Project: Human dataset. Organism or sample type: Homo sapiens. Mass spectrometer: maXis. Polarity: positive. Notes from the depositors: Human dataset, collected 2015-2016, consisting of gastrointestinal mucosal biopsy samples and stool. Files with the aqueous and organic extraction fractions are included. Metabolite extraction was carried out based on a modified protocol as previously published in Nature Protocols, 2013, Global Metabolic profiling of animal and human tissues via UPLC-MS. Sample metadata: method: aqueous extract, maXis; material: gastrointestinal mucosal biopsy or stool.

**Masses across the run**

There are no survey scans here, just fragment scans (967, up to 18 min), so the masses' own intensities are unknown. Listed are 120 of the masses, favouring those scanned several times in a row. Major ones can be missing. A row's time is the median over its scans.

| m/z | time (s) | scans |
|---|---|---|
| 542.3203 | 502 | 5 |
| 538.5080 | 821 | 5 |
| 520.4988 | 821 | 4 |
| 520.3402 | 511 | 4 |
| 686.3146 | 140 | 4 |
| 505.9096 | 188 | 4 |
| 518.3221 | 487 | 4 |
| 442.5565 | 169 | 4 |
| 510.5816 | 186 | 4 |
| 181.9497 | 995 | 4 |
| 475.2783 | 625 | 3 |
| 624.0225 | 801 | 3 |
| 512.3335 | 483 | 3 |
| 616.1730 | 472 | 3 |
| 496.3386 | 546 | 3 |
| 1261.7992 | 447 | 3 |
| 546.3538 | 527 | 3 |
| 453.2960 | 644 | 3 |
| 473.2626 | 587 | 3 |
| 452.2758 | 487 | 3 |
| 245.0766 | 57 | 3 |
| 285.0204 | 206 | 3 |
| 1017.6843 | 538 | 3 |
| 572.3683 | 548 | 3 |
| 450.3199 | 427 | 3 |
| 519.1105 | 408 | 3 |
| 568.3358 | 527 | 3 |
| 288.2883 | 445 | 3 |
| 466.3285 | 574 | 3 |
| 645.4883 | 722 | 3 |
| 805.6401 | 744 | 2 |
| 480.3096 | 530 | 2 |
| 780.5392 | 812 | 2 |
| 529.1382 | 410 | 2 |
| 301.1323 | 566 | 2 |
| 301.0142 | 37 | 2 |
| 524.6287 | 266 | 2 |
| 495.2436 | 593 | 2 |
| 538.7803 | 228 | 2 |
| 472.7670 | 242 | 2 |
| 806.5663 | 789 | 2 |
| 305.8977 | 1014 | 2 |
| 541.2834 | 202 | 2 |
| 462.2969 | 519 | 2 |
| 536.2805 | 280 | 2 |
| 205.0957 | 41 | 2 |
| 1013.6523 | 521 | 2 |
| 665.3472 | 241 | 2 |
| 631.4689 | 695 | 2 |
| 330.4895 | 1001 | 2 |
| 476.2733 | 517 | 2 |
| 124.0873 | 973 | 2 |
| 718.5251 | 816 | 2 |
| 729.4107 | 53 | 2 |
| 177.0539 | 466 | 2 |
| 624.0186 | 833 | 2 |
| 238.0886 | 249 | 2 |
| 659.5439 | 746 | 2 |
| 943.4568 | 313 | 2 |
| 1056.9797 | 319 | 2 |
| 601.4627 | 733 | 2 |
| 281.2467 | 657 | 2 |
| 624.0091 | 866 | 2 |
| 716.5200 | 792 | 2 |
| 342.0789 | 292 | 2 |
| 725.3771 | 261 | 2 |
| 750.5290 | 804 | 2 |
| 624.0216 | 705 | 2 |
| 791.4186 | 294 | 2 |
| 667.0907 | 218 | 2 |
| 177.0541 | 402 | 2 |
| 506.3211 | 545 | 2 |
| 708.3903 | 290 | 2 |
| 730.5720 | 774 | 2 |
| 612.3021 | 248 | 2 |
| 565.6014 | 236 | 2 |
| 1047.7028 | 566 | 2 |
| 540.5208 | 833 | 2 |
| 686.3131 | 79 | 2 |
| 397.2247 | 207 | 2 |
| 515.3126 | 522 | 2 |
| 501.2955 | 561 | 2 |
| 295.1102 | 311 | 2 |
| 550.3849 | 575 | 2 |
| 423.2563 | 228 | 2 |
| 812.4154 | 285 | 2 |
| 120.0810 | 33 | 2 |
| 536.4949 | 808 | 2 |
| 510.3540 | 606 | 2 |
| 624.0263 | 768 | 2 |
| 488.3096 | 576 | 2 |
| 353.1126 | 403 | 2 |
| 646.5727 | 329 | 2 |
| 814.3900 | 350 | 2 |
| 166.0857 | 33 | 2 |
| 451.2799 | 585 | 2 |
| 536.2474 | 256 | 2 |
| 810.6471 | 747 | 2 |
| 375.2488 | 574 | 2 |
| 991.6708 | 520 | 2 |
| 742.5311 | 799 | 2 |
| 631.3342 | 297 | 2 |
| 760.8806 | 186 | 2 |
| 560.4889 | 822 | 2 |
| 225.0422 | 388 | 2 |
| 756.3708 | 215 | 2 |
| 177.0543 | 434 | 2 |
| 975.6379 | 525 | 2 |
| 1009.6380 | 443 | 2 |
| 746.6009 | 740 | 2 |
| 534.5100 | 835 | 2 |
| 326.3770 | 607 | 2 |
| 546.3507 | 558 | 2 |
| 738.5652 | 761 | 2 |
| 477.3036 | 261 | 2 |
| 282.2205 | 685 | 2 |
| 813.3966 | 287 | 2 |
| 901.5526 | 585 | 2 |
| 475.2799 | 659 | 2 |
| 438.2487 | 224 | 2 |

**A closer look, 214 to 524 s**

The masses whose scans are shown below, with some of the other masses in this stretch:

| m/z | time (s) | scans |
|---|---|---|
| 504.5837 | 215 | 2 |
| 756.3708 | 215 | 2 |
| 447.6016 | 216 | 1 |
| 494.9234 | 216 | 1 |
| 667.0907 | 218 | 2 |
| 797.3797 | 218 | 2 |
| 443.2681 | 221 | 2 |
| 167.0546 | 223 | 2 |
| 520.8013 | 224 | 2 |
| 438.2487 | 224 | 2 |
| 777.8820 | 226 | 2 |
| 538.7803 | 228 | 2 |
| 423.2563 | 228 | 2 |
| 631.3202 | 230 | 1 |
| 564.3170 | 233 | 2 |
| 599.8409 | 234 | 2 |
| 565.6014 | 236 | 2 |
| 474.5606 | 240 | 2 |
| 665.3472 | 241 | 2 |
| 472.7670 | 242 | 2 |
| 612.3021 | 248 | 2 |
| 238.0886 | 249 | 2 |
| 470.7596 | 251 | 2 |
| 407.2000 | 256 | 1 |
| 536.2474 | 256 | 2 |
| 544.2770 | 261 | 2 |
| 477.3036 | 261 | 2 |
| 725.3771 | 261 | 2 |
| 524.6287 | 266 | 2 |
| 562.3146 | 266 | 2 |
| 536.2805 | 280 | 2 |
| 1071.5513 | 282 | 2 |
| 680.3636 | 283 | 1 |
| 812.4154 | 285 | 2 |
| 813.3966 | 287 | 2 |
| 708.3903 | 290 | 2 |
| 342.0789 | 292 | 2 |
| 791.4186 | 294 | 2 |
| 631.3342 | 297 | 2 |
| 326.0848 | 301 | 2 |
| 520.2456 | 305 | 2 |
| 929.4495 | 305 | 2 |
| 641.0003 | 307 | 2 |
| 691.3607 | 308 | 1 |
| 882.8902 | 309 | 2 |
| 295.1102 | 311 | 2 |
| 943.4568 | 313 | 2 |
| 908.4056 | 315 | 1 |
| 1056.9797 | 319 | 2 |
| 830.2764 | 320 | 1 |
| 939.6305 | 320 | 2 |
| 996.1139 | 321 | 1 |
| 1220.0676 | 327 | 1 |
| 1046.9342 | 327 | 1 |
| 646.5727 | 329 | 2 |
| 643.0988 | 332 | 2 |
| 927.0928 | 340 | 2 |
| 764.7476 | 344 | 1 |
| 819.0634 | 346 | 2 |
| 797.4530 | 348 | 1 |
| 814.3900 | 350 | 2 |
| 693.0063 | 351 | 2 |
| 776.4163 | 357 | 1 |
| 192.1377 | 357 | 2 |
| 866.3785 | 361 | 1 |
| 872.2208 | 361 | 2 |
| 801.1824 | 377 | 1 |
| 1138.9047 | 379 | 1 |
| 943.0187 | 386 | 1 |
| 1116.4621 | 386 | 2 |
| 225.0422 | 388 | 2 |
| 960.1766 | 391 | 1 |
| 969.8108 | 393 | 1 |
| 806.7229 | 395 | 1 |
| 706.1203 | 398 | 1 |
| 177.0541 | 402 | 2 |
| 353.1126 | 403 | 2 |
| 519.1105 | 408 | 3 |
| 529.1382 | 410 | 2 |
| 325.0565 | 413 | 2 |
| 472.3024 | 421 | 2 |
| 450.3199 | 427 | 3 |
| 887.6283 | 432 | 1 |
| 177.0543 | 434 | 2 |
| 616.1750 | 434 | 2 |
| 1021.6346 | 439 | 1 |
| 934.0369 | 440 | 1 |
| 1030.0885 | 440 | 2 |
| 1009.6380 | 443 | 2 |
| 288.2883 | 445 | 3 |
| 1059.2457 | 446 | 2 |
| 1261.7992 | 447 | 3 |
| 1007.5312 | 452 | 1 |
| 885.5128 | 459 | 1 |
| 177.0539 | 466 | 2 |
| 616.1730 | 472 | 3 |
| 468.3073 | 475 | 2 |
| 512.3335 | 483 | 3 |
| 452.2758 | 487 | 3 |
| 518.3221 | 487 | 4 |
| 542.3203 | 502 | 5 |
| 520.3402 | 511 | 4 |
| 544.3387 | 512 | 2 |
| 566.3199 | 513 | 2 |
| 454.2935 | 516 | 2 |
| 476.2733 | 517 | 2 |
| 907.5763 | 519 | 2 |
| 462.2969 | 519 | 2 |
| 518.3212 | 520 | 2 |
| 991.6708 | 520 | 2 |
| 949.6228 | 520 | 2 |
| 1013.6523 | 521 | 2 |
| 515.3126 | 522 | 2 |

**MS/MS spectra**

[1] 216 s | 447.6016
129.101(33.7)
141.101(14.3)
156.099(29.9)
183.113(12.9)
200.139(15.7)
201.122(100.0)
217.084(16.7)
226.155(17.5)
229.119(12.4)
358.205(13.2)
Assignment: No confident formula. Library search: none.

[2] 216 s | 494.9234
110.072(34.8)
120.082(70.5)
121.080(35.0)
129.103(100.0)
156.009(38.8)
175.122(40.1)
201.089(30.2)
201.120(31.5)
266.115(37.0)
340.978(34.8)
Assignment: No confident formula. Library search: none.

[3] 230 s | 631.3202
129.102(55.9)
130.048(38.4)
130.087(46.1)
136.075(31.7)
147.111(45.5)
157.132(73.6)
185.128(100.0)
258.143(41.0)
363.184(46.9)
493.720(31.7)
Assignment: By mass alone: 147.111 C6H15N2O2+. No confident formula. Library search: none.

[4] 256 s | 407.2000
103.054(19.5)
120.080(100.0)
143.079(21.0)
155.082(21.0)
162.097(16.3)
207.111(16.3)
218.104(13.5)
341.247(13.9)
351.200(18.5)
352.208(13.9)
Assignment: By mass alone: 120.080 C8H10N+. Possible markers: 120.080 (phenylalanine immonium). No confident formula. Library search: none.

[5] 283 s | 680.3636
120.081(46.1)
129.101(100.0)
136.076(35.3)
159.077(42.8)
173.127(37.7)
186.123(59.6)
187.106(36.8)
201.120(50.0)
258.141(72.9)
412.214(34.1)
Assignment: By mass alone: 136.076 C8H10NO+, 120.081 C8H10N+. Possible markers: 136.076 (tyrosine immonium), 120.081 (phenylalanine immonium). No confident formula. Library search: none.

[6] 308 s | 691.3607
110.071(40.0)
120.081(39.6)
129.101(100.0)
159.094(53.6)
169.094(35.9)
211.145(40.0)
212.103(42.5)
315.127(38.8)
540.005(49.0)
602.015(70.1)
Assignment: By mass alone: 120.081 C8H10N+. Possible markers: 120.081 (phenylalanine immonium). No confident formula. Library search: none.

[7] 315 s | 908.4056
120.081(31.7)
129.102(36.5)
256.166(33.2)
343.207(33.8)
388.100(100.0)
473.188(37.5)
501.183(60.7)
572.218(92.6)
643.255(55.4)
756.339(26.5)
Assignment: By mass alone: 120.081 C8H10N+. Possible markers: 120.081 (phenylalanine immonium). No confident formula. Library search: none.

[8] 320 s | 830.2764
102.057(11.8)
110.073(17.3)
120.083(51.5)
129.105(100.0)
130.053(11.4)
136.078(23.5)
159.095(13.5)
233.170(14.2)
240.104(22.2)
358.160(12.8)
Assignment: No confident formula. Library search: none.

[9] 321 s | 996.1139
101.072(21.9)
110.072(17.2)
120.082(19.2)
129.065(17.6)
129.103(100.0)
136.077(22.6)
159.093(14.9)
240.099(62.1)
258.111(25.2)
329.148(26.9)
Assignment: No confident formula. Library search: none.

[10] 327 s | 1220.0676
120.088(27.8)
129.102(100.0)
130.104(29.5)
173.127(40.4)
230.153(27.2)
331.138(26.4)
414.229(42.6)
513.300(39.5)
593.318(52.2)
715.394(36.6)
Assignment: No confident formula. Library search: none.

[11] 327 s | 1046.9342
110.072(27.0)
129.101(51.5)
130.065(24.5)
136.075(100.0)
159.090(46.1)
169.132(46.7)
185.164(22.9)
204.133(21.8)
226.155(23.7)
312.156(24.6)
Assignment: By mass alone: 130.065 C9H8N+. Possible markers: 130.065 (indole methylene). No confident formula. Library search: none.

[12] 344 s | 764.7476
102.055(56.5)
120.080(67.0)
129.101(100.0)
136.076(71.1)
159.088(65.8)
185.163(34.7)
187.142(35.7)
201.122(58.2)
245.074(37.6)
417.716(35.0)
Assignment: By mass alone: 120.080 C8H10N+, 102.055 C4H8NO2+. Possible markers: 120.080 (phenylalanine immonium). No confident formula. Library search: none.

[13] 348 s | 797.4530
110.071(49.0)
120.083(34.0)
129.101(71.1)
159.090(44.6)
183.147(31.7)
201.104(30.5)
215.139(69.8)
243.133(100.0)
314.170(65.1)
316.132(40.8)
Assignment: No confident formula. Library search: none.

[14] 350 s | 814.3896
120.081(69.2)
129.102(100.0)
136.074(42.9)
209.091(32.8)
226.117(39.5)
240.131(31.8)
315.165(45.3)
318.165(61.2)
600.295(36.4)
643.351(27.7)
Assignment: By mass alone: 120.081 C8H10N+. Possible markers: 120.081 (phenylalanine immonium). No confident formula. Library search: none.

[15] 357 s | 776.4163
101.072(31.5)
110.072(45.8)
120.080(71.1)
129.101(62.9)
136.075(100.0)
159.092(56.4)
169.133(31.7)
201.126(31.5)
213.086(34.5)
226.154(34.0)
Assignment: By mass alone: 101.072 C4H9N2O+. No confident formula. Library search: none.

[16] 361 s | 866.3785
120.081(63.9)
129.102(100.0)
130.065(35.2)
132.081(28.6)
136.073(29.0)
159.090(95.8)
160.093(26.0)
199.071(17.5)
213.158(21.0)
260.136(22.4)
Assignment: By mass alone: 132.081 C9H10N+, 130.065 C9H8N+, 120.081 C8H10N+. Possible markers: 130.065 (indole methylene), 120.081 (phenylalanine immonium). No confident formula. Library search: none.

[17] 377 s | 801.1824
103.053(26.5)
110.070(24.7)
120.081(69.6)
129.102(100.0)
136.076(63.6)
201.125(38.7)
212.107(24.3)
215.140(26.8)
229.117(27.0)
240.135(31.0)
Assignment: By mass alone: 120.081 C8H10N+. Possible markers: 120.081 (phenylalanine immonium). No confident formula. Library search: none.

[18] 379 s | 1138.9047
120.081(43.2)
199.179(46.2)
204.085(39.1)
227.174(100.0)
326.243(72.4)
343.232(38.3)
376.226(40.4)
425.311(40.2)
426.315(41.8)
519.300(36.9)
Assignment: By mass alone: 120.081 C8H10N+. Possible markers: 120.081 (phenylalanine immonium). No confident formula. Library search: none.

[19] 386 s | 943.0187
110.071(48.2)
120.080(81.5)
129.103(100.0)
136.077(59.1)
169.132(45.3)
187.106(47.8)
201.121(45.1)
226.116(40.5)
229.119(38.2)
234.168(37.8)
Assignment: By mass alone: 120.080 C8H10N+. Possible markers: 120.080 (phenylalanine immonium). No confident formula. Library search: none.

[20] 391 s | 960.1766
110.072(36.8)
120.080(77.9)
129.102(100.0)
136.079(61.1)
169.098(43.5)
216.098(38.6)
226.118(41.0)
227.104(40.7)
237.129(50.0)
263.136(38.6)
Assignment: By mass alone: 120.080 C8H10N+. Possible markers: 120.080 (phenylalanine immonium). No confident formula. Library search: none.

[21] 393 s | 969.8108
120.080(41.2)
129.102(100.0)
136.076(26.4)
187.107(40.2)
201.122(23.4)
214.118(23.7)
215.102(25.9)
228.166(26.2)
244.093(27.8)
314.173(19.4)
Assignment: By mass alone: 136.076 C8H10NO+, 120.080 C8H10N+. Possible markers: 136.076 (tyrosine immonium), 120.080 (phenylalanine immonium). No confident formula. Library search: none.

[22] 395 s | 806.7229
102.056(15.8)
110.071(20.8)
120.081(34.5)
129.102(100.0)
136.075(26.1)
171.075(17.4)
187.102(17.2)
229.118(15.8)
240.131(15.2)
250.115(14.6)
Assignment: By mass alone: 120.081 C8H10N+. Possible markers: 120.081 (phenylalanine immonium). No confident formula. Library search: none.

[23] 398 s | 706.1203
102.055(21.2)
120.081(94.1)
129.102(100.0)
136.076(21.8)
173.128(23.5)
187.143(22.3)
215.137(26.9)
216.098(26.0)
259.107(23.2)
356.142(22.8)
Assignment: By mass alone: 120.081 C8H10N+, 102.055 C4H8NO2+. Possible markers: 120.081 (phenylalanine immonium). No confident formula. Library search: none.

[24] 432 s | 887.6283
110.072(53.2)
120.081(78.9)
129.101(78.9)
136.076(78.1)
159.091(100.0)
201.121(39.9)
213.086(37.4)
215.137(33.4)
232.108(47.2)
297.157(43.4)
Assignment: By mass alone: 120.081 C8H10N+. Possible markers: 120.081 (phenylalanine immonium). No confident formula. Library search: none.

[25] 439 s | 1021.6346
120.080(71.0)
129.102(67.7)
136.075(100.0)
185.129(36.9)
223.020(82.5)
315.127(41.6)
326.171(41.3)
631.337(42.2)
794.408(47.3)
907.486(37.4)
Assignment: By mass alone: 120.080 C8H10N+. Possible markers: 120.080 (phenylalanine immonium). No confident formula. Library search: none.

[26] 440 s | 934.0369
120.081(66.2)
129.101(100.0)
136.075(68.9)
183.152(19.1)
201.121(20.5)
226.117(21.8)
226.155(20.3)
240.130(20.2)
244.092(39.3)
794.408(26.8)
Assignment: By mass alone: 120.081 C8H10N+. Possible markers: 120.081 (phenylalanine immonium). No confident formula. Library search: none.

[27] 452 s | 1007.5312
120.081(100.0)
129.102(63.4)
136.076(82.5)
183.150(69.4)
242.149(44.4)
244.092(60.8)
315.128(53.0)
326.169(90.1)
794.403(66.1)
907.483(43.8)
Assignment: By mass alone: 120.081 C8H10N+. Possible markers: 120.081 (phenylalanine immonium). No confident formula. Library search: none.

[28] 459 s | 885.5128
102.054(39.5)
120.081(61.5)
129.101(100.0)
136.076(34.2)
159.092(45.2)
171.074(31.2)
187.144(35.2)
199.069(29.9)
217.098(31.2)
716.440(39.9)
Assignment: By mass alone: 120.081 C8H10N+, 102.054 C4H8NO2+. Possible markers: 120.081 (phenylalanine immonium). No confident formula. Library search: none.

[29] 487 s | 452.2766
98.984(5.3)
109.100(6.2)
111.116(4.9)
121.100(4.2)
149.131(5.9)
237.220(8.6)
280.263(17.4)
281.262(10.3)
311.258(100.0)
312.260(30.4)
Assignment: lysophosphatidylethanolamine; LPE 16:1; C21H42NO7P; [M+H]+.
Peak formulas, by exact mass: 311.258 C19H35O3+; 280.263 C18H34NO+; 237.220 C16H29O+; 149.131 C11H17+; 121.100 C9H13+; 111.116 C8H15+; 109.100 C8H13+; 98.984 H4O4P+

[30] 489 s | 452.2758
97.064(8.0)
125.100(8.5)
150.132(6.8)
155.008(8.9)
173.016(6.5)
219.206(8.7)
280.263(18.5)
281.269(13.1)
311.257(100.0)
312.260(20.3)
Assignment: Level 3: LPE 16:1 | C21H42NO7P | [M+H]+.
Peak formulas, by exact mass: 311.257 C19H35O3+; 280.263 C18H34NO+; 97.064 C6H9O+

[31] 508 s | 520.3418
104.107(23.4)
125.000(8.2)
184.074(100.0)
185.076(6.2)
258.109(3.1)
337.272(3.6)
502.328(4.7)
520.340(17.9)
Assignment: The ion is C26H51NO7P+. (p = 1.00). Class: Glycerophospholipids.
Peak formulas, by exact mass: 520.340 C26H51NO7P+ precursor; 502.328 C26H49NO6P+; 125.000 C2H6O4P+; 104.107 C5H14NO+

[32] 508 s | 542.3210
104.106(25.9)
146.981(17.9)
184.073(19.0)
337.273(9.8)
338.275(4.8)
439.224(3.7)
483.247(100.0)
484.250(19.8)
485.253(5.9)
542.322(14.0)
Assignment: Ion C26H50NNaO7P+, likely [M+Na]+ of C26H50NO7P; structure open. (p = 0.99). Class: Glycerophospholipids.
Peak formulas, by exact mass: 542.322 C26H50NNaO7P+ precursor; 483.247 C23H41NaO7P+; 146.981 C2H5NaO4P+; 104.106 C5H14NO+

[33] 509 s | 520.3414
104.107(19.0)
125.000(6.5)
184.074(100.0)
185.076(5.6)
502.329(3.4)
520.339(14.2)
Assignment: Lipid: LPC 18:2 (C26H50NO7P, [M+H]+).
Peak formulas, by exact mass: 520.339 C26H51NO7P+ precursor; 125.000 C2H6O4P+; 104.107 C5H14NO+

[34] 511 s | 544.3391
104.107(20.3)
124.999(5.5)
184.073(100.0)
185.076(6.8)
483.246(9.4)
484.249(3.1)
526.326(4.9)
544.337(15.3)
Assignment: Likely the lipid LPC 20:4 (C28H50NO7P, [M+H]+). (p = 0.89).
Peak formulas, by exact mass: 544.337 C28H51NO7P+ precursor; 526.326 C28H49NO6P+; 184.073 C5H15NO4P+; 124.999 C2H6O4P+; 104.107 C5H14NO+

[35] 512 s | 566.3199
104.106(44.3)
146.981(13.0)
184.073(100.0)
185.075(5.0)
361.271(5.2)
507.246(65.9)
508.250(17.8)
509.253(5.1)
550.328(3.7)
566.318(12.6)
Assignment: Appears at about the same time as scan 34, and the two masses fit one molecule, C28H50NO7P, as [M+H]+ there and [M+Na]+ here. The ion is then C28H50NNaO7P+.
Peak formulas, by exact mass: 566.318 C28H50NNaO7P+ precursor; 507.246 C25H41NaO7P+; 146.981 C2H5NaO4P+; 104.106 C5H14NO+

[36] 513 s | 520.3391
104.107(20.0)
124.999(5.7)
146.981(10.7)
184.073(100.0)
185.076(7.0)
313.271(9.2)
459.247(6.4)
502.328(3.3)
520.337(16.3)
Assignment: Ion C26H51NO7P+, likely [M+H]+ of C26H50NO7P; structure open. (p = 0.99). Class: Glycerophospholipids.
Peak formulas, by exact mass: 520.337 C26H51NO7P+ precursor; 313.271 C19H37O3+; 184.073 C5H15NO4P+; 124.999 C2H6O4P+; 104.107 C5H14NO+

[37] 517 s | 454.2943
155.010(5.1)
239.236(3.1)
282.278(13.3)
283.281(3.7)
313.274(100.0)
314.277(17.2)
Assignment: [M+H]+ of LPE 16:0, C21H44NO7P (rule-based lipid annotation).
Peak formulas, by exact mass: 313.274 C19H37O3+; 282.278 C18H36NO+; 155.010 C3H8O5P+

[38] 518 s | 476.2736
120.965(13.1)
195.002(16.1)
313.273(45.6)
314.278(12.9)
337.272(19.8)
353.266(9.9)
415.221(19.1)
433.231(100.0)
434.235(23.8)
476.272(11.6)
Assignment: Comes out with scan 37, and together they fit one molecule, C21H44NO7P, as [M+H]+ there and [M+Na]+ here. Level 3: C21H44NO7P | [M+Na]+ | LPE 16:0 or isomer. (lysophosphatidylethanolamine).
Peak formulas, by exact mass: 476.272 C21H44NNaO7P+ precursor; 433.231 C19H39NaO7P+; 415.221 C19H37NaO6P+; 353.266 C19H38NaO4+; 313.273 C19H37O3+; 195.002 C3H9NaO6P+

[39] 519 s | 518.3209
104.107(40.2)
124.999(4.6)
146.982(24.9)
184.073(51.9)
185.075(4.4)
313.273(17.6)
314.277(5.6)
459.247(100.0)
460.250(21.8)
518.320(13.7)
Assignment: The ion is C24H50NNaO7P+. (p = 1.00). Class: Glycerophospholipids.
Peak formulas, by exact mass: 518.320 C24H50NNaO7P+ precursor; 459.247 C21H41NaO7P+; 313.273 C19H37O3+; 146.982 C2H5NaO4P+; 104.107 C5H14NO+

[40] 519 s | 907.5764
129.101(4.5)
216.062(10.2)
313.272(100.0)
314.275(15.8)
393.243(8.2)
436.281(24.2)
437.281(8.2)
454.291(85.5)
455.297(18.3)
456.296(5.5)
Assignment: Comes out with scan 37, and together they fit one molecule, C21H44NO7P, as [M+H]+ there and [2M+H]+ here. The ion is then C42H89N2O14P2+.
Peak formulas, by exact mass: 313.272 C19H37O3+; 216.062 C5H15NO6P+

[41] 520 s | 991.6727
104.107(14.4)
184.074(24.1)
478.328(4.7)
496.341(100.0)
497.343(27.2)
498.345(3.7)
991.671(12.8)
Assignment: The ion is C48H101N2O14P2+. (p = 0.98). Class: Glycerophospholipids.
Peak formulas, by exact mass: 991.671 C48H101N2O14P2+ precursor; 104.107 C5H14NO+

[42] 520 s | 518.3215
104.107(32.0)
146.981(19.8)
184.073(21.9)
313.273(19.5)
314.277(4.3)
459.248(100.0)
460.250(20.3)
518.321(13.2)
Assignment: Lipid LPC 16:0 (C24H50NO7P, [M+Na]+); chains and positions are not fixed. (p = 0.96).
Peak formulas, by exact mass: 518.321 C24H50NNaO7P+ precursor; 459.248 C21H41NaO7P+; 313.273 C19H37O3+; 146.981 C2H5NaO4P+; 104.107 C5H14NO+

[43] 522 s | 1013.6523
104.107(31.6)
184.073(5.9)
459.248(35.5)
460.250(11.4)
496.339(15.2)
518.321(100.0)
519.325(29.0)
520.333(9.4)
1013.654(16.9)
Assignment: Appears at about the same time as scan 42, and together they fit one molecule, C24H50NO7P, as [M+Na]+ there and [2M+Na]+ here. The ion is then C48H100N2NaO14P2+.
Peak formulas, by exact mass: 1013.654 C48H100N2NaO14P2+ precursor; 104.107 C5H14NO+

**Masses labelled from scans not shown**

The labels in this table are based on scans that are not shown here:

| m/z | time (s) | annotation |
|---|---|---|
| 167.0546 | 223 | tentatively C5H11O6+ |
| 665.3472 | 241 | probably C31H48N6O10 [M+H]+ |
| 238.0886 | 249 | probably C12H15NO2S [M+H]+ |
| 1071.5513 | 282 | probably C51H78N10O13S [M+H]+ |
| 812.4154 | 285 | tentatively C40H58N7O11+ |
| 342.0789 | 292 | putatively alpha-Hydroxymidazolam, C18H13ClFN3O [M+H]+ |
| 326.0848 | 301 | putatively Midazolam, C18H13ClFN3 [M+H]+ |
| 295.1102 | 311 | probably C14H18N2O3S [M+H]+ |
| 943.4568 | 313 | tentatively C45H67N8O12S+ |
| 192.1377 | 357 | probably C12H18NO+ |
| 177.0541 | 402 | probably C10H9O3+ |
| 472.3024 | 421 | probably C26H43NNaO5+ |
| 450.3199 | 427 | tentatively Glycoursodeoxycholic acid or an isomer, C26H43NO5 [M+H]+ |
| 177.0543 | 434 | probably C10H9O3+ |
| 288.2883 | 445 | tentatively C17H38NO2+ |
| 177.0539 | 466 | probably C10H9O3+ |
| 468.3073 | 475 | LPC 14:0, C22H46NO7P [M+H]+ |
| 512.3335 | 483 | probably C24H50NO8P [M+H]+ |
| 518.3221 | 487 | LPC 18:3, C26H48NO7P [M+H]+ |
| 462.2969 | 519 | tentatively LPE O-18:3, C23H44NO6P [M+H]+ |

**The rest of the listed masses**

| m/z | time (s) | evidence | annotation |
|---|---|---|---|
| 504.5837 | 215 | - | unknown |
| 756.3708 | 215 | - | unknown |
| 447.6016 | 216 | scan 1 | unknown |
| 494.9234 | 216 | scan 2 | unknown |
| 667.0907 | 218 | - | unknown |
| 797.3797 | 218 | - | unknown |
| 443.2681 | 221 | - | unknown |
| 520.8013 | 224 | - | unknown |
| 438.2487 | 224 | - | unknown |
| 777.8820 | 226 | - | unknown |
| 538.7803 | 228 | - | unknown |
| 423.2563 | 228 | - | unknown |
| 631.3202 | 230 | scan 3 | unknown |
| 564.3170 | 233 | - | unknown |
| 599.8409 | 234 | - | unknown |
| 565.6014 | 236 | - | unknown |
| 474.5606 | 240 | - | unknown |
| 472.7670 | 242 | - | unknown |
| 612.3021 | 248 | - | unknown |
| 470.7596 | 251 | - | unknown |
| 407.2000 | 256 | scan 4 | unknown |
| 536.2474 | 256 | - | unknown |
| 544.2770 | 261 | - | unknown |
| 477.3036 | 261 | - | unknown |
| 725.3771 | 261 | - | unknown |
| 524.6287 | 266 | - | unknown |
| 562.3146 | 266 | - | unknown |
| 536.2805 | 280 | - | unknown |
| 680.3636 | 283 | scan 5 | unknown |
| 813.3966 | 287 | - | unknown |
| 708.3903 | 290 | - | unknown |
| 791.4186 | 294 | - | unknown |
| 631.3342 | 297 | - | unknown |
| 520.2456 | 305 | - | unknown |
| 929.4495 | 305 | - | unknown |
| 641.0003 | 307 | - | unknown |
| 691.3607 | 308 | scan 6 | unknown |
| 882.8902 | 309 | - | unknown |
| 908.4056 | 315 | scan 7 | unknown |
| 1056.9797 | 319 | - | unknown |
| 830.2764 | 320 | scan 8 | unknown |
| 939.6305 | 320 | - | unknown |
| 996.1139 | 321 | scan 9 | unknown |
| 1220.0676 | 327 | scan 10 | unknown |
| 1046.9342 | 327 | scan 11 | unknown |
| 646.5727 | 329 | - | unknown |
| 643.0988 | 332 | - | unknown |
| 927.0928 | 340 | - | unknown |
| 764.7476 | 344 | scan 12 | unknown |
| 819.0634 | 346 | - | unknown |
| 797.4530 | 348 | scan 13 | unknown |
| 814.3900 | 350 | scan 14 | unknown |
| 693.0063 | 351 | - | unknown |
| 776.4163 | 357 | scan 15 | unknown |
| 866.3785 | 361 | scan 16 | unknown |
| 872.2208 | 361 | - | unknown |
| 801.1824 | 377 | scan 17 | unknown |
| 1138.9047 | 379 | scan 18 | unknown |
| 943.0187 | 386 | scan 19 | unknown |
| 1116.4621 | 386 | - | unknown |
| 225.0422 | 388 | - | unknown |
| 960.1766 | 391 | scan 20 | unknown |
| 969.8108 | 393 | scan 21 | unknown |
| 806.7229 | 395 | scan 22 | unknown |
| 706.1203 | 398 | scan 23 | unknown |
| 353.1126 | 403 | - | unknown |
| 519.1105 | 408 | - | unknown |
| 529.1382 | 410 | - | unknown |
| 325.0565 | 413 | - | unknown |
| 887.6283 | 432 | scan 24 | unknown |
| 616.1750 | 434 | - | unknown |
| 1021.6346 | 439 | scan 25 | unknown |
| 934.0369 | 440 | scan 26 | unknown |
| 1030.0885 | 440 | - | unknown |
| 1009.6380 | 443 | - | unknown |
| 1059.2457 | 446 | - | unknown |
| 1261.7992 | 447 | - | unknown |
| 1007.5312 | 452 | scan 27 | unknown |
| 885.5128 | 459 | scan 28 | unknown |
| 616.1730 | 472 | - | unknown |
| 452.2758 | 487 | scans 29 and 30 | LPE 16:1, C21H42NO7P [M+H]+ |
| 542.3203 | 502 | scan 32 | probably C26H50NO7P [M+Na]+ |
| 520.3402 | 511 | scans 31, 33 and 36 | LPC 18:2, C26H50NO7P [M+H]+ |
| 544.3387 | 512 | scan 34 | likely LPC 20:4, C28H50NO7P [M+H]+ |
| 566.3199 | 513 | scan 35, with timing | probably [M+Na]+ of the molecule that gives 544.3387 (likely LPC 20:4) |
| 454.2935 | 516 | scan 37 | LPE 16:0, C21H44NO7P [M+H]+ |
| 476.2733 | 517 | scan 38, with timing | probably [M+Na]+ of the molecule that gives 454.2935 (LPE 16:0) |
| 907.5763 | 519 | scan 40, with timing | probably [2M+H]+ of the molecule that gives 454.2935 (LPE 16:0) |
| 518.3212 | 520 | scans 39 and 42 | LPC 16:0, C24H50NO7P [M+Na]+ |
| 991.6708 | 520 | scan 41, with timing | probably [2M+H]+ of the molecule that gives 518.3212 (LPC 16:0) |
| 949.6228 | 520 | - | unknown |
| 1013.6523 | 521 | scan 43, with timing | probably [2M+Na]+ of the molecule that gives 518.3212 (LPC 16:0) |
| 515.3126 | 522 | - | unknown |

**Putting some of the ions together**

- At 512 s, 2 masses probably come from one molecule, likely LPC 20:4 (C28H50NO7P): 544.3387 [M+H]+ and 566.3199 [M+Na]+.
- At 516 s, 3 masses probably come from one molecule, LPE 16:0 (C21H44NO7P): 454.2935 [M+H]+, 476.2733 [M+Na]+ and 907.5763 [2M+H]+.
- At 520 s, 3 masses probably come from one molecule, LPC 16:0 (C24H50NO7P): 518.3212 [M+Na]+, 991.6708 [2M+H]+ and 1013.6523 [2M+Na]+.